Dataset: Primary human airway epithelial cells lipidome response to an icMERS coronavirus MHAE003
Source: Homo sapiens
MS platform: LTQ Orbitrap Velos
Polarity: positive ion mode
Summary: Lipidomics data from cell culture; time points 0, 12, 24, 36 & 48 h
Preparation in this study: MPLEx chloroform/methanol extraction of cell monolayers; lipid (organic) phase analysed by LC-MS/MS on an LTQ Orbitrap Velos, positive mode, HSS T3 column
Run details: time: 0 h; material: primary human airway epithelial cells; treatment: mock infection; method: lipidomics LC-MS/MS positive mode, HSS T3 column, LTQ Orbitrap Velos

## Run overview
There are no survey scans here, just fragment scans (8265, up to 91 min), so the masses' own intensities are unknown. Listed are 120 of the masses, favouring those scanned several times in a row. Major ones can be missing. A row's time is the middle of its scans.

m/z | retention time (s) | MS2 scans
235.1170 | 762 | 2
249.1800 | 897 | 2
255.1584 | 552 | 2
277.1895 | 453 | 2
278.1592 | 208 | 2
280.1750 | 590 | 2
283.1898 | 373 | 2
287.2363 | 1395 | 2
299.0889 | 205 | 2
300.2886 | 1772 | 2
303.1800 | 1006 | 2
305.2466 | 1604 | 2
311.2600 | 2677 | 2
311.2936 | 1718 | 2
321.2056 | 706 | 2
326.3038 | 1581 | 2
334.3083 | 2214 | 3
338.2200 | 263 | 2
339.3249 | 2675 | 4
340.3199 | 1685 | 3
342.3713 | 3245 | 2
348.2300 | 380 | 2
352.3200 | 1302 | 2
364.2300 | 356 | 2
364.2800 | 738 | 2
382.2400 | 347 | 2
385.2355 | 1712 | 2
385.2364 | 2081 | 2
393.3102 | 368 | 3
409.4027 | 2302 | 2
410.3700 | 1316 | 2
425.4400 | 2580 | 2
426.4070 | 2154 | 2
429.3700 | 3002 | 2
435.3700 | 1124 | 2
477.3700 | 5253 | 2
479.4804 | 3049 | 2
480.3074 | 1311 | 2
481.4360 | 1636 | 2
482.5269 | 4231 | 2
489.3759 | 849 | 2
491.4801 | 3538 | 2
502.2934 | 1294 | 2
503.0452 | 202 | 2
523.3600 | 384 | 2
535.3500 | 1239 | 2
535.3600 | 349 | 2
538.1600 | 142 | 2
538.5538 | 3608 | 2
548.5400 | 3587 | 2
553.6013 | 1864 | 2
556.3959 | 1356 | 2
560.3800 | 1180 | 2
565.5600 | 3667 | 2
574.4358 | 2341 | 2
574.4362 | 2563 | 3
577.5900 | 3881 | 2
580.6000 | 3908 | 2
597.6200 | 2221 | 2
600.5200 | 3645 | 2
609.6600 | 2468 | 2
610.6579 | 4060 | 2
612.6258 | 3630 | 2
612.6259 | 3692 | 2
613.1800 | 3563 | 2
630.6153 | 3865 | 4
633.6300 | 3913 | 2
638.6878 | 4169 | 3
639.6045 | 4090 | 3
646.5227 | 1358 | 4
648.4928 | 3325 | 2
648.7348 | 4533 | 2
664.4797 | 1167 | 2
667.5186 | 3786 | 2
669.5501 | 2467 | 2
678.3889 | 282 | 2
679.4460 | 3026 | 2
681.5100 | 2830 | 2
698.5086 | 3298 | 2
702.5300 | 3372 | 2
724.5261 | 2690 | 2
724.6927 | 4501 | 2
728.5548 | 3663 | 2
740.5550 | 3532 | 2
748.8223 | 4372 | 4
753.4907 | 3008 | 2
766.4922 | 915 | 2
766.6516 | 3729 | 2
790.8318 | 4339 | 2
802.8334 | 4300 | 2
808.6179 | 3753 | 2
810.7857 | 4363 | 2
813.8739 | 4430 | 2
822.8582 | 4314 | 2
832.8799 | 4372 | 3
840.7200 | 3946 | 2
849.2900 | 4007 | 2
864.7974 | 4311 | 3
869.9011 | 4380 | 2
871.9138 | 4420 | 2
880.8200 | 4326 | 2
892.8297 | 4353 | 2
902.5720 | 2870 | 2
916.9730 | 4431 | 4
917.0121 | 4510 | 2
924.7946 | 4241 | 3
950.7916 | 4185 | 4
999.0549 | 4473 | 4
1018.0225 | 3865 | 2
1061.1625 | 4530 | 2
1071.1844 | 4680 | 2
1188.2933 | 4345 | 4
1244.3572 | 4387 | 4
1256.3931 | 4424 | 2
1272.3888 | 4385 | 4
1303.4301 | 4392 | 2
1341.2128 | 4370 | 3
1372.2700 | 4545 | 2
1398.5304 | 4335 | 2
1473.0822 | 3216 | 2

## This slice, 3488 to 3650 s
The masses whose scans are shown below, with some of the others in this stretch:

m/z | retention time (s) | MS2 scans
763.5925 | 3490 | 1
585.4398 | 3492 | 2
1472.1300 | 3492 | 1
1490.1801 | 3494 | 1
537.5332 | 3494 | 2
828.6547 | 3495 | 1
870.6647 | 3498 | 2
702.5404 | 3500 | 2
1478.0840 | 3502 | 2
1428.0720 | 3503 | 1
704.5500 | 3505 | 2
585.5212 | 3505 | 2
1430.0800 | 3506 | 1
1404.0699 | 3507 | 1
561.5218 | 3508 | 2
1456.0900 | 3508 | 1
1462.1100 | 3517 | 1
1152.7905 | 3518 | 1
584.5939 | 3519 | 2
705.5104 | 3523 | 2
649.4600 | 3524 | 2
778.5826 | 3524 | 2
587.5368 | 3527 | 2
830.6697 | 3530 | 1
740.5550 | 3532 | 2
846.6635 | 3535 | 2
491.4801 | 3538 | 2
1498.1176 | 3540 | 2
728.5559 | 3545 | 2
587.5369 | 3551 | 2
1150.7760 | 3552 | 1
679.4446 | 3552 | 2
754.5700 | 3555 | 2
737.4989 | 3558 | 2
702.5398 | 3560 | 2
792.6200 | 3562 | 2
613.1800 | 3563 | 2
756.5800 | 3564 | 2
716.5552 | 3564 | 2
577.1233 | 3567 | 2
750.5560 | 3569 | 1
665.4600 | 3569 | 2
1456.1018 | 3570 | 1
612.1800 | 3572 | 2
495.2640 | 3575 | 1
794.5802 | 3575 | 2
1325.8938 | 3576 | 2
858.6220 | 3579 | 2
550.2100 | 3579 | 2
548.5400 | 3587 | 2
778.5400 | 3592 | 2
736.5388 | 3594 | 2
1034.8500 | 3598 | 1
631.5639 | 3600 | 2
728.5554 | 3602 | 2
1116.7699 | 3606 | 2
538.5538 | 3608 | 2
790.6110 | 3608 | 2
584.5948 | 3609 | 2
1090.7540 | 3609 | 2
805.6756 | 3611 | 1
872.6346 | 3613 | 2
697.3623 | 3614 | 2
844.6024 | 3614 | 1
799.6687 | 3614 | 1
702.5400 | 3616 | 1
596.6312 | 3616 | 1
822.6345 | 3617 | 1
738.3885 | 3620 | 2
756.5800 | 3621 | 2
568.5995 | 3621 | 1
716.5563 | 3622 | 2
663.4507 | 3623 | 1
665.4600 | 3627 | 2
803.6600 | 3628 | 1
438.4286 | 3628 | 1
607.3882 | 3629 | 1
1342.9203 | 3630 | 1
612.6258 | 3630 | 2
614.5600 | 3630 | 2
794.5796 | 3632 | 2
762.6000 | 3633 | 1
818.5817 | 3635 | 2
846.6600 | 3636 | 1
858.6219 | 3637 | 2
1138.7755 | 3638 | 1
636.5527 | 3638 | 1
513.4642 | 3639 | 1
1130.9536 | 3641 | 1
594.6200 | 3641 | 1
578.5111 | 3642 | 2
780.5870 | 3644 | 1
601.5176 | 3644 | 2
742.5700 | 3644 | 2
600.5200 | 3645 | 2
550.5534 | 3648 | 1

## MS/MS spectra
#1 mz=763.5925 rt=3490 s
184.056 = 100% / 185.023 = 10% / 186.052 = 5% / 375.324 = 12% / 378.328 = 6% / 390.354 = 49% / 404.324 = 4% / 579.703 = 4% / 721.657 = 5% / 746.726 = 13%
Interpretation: Tentative composition C41H84N2O8P+. Some main peaks are unassigned, so the spectrum may be mixed.

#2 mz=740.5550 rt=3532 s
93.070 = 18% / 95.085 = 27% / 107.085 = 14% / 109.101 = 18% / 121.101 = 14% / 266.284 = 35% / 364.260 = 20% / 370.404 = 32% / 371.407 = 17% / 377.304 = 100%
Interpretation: Ion formula C42H79NO7P+; adduct and structure open. Estimated probability 0.99. Likely class: Glycerophospholipids.

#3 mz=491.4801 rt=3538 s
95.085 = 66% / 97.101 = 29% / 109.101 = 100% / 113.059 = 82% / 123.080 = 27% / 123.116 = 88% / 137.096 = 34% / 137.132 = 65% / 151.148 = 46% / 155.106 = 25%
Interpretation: Tentative composition C33H63O2+. Estimated probability 0.79.

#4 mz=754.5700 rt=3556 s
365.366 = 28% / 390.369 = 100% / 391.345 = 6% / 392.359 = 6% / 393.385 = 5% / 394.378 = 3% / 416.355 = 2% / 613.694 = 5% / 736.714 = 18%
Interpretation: Ion formula C43H81NO7P+; adduct and structure open. A better scan would help confirm this. Some main peaks are unassigned, so the spectrum may be mixed.

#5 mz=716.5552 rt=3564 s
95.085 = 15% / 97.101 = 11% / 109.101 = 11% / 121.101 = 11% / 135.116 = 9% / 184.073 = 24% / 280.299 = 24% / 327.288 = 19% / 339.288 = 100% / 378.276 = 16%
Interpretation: Ion formula C40H79NO7P+; adduct and structure open. Estimated probability 1.00.

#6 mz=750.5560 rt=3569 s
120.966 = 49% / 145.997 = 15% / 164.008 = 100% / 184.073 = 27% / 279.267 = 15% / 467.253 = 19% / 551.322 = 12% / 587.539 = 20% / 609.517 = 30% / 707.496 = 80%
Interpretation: No confident formula. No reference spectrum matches.

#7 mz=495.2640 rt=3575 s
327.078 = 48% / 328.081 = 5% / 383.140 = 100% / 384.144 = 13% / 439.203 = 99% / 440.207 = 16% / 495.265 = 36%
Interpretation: Ion formula C30H40O4P+; adduct and structure open. Estimated probability 1.00. Likely class: Organic phosphoric acids and derivatives.

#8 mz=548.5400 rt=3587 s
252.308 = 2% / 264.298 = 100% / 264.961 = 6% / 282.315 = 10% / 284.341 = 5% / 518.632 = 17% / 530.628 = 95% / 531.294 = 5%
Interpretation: Ion formula C36H70NO2+; adduct and structure open. A better scan would help confirm this. Some main peaks are unassigned, so the spectrum may be mixed.

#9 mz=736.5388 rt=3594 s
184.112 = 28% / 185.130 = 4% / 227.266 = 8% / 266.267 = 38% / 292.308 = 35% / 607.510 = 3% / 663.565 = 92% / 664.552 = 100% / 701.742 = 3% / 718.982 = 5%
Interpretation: Tentative composition C51H71NNaO+. A better scan would help confirm this. Some main peaks are unassigned, so the spectrum may be mixed.

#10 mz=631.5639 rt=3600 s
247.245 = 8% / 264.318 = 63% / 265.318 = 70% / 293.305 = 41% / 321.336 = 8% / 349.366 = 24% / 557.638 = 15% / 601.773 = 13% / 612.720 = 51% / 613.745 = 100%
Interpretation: Tentative composition C41H75O4+. A better scan would help confirm this. Some main peaks are unassigned, so the spectrum may be mixed.

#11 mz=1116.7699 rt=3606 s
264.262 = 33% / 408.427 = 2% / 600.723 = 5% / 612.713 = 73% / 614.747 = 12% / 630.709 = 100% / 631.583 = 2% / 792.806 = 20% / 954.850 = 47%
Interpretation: Tentative composition C60H110NO17+. A better scan would help confirm this. Some main peaks are unassigned, so the spectrum may be mixed.

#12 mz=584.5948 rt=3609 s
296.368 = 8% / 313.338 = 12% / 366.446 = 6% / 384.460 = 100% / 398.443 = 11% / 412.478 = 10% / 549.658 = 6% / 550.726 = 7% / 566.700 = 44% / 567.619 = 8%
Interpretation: Tentative composition C37H78NO3+. A better scan would help confirm this. Some main peaks are unassigned, so the spectrum may be mixed.

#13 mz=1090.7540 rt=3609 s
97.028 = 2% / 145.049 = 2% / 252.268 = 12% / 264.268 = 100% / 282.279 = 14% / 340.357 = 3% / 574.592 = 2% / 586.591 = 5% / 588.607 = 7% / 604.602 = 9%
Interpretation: [M+H-H2O]+ of C58H109NO18; a weak lead is CCCCCCCCCCCCCC=CC(O)C(COC1OC(COC2OC(CO)C(OC3OC(CO)C(O)C(O)C3O)C(O)C2O)C(O)C(O)C1O)NC(=O)CCCCCCCCCCCCCCCCCCCCC or something close to it. Estimated probability 0.53. Likely class: Sphingolipids.
Structure candidates for C58H109NO18 [M+H-H2O]+, most likely first: CCCCCCCCCCCCCC=CC(O)C(COC1OC(CO)C(OC2OC(CO)C(OC3OC(CO)C(O)C(O)C3O)C(O)C2O)C(O)C1O)NC(=O)CCCCCCCCCCCCCCCCCCCCC: 5% | CCCCCCCCCCCCCC=CC(O)C(COC1OC(COC2OC(CO)C(OC3OC(CO)C(O)C(O)C3O)C(O)C2O)C(O)C(O)C1O)NC(=O)CCCCCCCCCCCCCCCCCCCCC: 5% | not listed: 90%

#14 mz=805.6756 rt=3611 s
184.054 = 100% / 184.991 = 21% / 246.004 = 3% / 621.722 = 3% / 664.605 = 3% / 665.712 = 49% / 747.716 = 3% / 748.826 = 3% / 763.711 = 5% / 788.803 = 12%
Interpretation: Tentative composition C45H94N2O7P+. A better scan would help confirm this.

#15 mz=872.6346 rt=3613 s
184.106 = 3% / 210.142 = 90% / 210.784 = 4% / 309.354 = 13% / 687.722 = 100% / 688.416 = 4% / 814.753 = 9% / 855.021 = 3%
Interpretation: Tentative composition C48H91NO10P+. A better scan would help confirm this.

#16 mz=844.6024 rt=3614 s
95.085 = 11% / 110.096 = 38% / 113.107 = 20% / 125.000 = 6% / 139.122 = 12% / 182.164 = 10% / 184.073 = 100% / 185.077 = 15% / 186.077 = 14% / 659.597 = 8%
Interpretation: Likely formula C46H86NO10P ([M+H]+, ion C46H87NO10P+). Estimated probability 0.96. Likely class: Glycerophospholipids.

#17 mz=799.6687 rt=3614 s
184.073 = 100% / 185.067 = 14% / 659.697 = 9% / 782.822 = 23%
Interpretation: Tentative composition C46H92N2O6P+. Estimated probability 0.67.

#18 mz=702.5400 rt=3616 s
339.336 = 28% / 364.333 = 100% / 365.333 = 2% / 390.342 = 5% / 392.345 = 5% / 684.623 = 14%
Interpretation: A weak lead: PE 34:0, C39H78NO8P, [M+H-H2O]+. A better scan would help confirm this. Estimated probability 0.68.

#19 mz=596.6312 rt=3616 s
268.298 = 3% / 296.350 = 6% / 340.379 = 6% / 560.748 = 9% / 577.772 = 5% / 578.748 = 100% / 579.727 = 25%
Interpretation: Reads as inorganic or metal-containing ion. Estimated probability 0.80.

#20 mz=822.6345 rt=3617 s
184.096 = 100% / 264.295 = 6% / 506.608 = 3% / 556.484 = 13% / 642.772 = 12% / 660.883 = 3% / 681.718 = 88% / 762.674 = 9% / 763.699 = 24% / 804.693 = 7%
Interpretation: A weak lead: PC 40:3, C48H90NO8P, [M+H-H2O]+. Some main peaks are unassigned, so the spectrum may be mixed.

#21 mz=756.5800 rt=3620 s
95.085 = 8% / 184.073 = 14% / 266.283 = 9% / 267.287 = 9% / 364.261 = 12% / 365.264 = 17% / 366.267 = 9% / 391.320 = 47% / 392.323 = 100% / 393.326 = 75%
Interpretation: Low-mass fragments fit 95.085 C7H11+. No confident formula. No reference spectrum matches.

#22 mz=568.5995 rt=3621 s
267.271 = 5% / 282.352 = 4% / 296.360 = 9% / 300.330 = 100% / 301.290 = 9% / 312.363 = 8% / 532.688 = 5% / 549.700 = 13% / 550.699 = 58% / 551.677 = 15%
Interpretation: Tentative composition C37H78NO2+.

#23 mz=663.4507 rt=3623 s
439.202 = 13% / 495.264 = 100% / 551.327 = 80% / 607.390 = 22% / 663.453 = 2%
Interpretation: Mass differences fit C4H8 to 607.390. Likely Tris(2,4-di-tert-butylphenyl)phosphate, CC(C)(C)c1ccc(OP(=O)(Oc2ccc(C(C)(C)C)cc2C(C)(C)C)Oc2ccc(C(C)(C)C)cc2C(C)(C)C)c(C(C)(C)C)c1 (C42H63O4P, [M+H]+). Estimated probability 0.80. Likely class: Organic phosphoric acids and derivatives.
Structure candidates for C42H63O4P [M+H]+, most likely first: Tris(2,4-di-tert-butylphenyl)phosphate, CC(C)(C)c1ccc(OP(=O)(Oc2ccc(C(C)(C)C)cc2C(C)(C)C)Oc2ccc(C(C)(C)C)cc2C(C)(C)C)c(C(C)(C)C)c1: 80% | tris(3,5-ditert-butylphenyl) phosphate, CC(C)(C)c1cc(OP(=O)(Oc2cc(C(C)(C)C)cc(C(C)(C)C)c2)Oc2cc(C(C)(C)C)cc(C(C)(C)C)c2)cc(C(C)(C)C)c1: 4% | not listed: 16%

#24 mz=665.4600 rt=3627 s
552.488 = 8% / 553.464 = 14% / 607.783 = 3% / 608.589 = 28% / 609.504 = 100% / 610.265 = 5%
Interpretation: Tentative composition C42H64O4P+. What was isolated is the M+2 isotope of that ion.

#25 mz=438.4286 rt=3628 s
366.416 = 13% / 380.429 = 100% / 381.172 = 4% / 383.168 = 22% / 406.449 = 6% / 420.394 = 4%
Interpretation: Tentative composition C28H56NO2+. A better scan would help confirm this. Some main peaks are unassigned, so the spectrum may be mixed.

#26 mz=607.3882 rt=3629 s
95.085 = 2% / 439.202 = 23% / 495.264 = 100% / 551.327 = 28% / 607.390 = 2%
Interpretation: Mass differences fit C4H8 to 551.327. Likely formula C38H55O4P ([M+H]+, ion C38H56O4P+). Estimated probability 0.88. Likely class: Organic phosphoric acids and derivatives.
Structure candidates for C38H55O4P [M+H]+, most likely first: CC(C)(C)c1ccc(OP(=O)(Oc2ccc(C(C)(C)C)cc2C(C)(C)C)Oc2ccc(C(C)(C)C)cc2C(C)(C)C)cc1 (in silico): 16% | (2-tert-butylphenyl) bis(2,4-ditert-butylphenyl) phosphate, CC(C)(C)c1ccc(OP(=O)(Oc2ccccc2C(C)(C)C)Oc2ccc(C(C)(C)C)cc2C(C)(C)C)c(C(C)(C)C)c1: 4% | not listed: 80%

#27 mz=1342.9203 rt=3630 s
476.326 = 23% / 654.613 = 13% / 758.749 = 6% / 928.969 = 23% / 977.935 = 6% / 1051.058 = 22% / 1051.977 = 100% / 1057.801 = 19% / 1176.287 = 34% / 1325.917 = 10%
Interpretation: Ion formula C84H130NO8P2+; adduct and structure open. Another ion of the same compound would help confirm this.

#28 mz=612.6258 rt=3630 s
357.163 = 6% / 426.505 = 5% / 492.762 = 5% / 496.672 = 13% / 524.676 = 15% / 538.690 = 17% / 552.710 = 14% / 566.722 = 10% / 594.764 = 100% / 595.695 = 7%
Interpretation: Reads as inorganic or metal-containing ion. Estimated probability 0.65.

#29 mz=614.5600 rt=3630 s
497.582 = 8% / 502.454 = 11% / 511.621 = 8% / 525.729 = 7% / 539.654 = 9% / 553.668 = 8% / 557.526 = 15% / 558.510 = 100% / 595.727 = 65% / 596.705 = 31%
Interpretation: Reads as inorganic or metal-containing ion. Estimated probability 0.65.

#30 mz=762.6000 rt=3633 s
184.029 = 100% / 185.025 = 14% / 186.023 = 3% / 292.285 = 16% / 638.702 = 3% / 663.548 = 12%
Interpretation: Tentative composition C42H85NO8P+.

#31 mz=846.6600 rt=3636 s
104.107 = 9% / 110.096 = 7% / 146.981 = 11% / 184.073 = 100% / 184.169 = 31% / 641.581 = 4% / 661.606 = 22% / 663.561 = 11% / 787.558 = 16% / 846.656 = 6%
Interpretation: Low-mass fragments fit 110.096 C7H12N+, 104.107 C5H14NO+. No confident formula. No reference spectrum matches.

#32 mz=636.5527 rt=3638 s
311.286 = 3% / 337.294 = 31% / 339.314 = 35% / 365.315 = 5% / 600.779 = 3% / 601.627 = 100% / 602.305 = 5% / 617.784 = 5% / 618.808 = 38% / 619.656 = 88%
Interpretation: Reads as inorganic or metal-containing ion. Estimated probability 0.80.

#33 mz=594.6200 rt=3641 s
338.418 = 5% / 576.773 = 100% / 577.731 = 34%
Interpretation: Reads as inorganic or metal-containing ion. Estimated probability 0.80.

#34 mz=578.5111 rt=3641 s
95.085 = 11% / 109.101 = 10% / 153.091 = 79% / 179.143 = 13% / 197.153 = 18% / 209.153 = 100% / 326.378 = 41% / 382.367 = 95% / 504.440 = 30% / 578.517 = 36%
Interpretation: Ion formula C36H68NO4+; adduct and structure open. Estimated probability 0.93.

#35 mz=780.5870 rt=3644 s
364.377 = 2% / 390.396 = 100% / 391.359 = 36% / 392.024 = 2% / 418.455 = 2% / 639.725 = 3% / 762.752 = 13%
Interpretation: Tentative composition C45H83NO7P+. Some main peaks are unassigned, so the spectrum may be mixed.

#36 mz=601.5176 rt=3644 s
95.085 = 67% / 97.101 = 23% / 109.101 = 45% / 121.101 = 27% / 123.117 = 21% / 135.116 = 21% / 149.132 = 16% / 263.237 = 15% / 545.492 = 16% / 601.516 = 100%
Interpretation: Likely formula C39H70O5 ([M+H-H2O]+, ion C39H69O4+). Estimated probability 0.83.

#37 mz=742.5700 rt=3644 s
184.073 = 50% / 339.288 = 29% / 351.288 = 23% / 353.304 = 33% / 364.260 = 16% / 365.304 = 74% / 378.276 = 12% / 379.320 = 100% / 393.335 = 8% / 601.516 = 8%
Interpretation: Likely formula C42H80NO7P ([M+H]+, ion C42H81NO7P+). Estimated probability 0.93.

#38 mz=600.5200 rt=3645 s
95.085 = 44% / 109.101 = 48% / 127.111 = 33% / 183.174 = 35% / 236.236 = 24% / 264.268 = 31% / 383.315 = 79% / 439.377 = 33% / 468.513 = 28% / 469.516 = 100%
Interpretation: Ion formula C35H70NO6+; adduct and structure open. Estimated probability 1.00. Likely class: Glycerolipids.

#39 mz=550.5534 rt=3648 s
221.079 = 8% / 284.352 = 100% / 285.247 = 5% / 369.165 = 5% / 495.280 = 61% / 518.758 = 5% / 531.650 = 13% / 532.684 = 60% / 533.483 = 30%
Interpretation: Ion formula C36H72NO2+; adduct and structure open. A better scan would help confirm this.

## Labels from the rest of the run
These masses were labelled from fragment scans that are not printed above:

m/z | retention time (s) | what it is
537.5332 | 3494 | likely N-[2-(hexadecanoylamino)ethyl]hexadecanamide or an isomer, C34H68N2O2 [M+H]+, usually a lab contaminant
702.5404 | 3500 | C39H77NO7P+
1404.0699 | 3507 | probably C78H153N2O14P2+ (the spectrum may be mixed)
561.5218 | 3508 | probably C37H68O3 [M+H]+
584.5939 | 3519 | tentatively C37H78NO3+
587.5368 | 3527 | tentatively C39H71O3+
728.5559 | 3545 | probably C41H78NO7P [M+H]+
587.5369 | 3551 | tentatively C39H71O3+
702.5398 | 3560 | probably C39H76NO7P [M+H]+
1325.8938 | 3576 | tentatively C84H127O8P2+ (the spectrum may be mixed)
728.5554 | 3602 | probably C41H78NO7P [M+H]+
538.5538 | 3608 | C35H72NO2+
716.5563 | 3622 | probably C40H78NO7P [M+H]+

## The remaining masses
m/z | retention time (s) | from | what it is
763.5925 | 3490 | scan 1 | tentatively C41H84N2O8P+ (the spectrum may be mixed)
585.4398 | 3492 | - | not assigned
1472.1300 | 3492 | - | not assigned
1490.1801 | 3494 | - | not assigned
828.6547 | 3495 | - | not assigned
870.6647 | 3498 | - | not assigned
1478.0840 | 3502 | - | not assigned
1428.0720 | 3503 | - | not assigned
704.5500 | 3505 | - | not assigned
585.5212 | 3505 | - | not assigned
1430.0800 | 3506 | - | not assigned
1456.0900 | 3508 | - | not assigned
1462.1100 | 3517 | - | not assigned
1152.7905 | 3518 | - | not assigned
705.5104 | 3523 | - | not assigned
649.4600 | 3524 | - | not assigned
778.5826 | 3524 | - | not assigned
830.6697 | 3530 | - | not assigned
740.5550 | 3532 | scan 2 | C42H79NO7P+
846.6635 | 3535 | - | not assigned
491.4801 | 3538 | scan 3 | tentatively C33H63O2+
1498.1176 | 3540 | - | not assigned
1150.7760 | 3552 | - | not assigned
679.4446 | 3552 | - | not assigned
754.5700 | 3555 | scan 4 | probably C43H81NO7P+ (the spectrum may be mixed)
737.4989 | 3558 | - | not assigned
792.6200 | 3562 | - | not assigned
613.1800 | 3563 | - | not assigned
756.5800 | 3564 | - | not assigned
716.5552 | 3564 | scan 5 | C40H79NO7P+
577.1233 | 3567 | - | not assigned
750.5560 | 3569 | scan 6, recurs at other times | not assigned (perhaps background, or a peak's tail)
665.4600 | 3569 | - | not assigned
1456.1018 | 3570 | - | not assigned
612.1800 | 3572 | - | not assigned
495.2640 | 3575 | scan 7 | C30H40O4P+
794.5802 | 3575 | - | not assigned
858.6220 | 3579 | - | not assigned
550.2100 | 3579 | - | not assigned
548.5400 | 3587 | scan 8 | probably C36H70NO2+ (the spectrum may be mixed)
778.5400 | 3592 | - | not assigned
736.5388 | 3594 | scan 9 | tentatively C51H71NNaO+ (the spectrum may be mixed)
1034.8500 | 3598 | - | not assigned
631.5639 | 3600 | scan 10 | tentatively C41H75O4+ (the spectrum may be mixed)
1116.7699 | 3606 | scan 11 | tentatively C60H110NO17+ (the spectrum may be mixed)
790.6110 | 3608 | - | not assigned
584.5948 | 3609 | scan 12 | tentatively C37H78NO3+ (the spectrum may be mixed)
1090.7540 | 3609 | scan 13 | tentatively CCCCCCCCCCCCCC=CC(O)C(COC1OC(COC2OC(CO)C(OC3OC(CO)C(O)C(O)C3O)C(O)C2O)C(O)C(O)C1O)NC(=O)CCCCCCCCCCCCCCCCCCCCC or an isomer, C58H109NO18 [M+H-H2O]+
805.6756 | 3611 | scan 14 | tentatively C45H94N2O7P+
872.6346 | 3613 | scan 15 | tentatively C48H91NO10P+
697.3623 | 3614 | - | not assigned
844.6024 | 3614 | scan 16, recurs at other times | probably C46H86NO10P [M+H]+ (perhaps background, or a peak's tail)
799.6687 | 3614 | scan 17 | tentatively C46H92N2O6P+
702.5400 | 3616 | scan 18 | tentatively PE 34:0, C39H78NO8P [M+H-H2O]+
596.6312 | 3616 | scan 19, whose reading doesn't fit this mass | not assigned
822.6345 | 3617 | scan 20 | tentatively PC 40:3, C48H90NO8P [M+H-H2O]+ (the spectrum may be mixed)
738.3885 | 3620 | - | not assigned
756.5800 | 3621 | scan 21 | not assigned
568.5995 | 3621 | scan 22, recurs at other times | tentatively C37H78NO2+ (perhaps background, or a peak's tail)
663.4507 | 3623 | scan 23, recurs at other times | likely Tris(2,4-di-tert-butylphenyl)phosphate, C42H63O4P [M+H]+, usually a lab contaminant (perhaps background, or a peak's tail)
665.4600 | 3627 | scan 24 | perhaps an isotope peak of C42H64O4P+
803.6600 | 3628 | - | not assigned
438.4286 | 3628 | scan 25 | tentatively C28H56NO2+ (the spectrum may be mixed)
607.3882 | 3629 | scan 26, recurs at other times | probably C38H55O4P [M+H]+ (perhaps background, or a peak's tail)
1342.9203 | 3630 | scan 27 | probably C84H130NO8P2+
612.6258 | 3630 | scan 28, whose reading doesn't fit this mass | not assigned
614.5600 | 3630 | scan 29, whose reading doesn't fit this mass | not assigned
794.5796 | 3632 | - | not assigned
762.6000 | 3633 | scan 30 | tentatively C42H85NO8P+
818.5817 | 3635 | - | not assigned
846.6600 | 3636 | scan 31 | not assigned
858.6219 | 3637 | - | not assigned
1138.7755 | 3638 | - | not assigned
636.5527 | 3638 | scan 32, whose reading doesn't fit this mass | not assigned
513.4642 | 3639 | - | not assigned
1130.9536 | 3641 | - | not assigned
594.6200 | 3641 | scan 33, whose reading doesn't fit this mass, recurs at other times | not assigned (perhaps background, or a peak's tail)
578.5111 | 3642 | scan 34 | C36H68NO4+
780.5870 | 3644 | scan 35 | tentatively C45H83NO7P+ (the spectrum may be mixed)
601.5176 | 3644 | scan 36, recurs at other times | probably C39H70O5 [M+H-H2O]+ (perhaps background, or a peak's tail)
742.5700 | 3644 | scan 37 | probably C42H80NO7P [M+H]+
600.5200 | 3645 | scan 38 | C35H70NO6+
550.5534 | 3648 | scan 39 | probably C36H72NO2+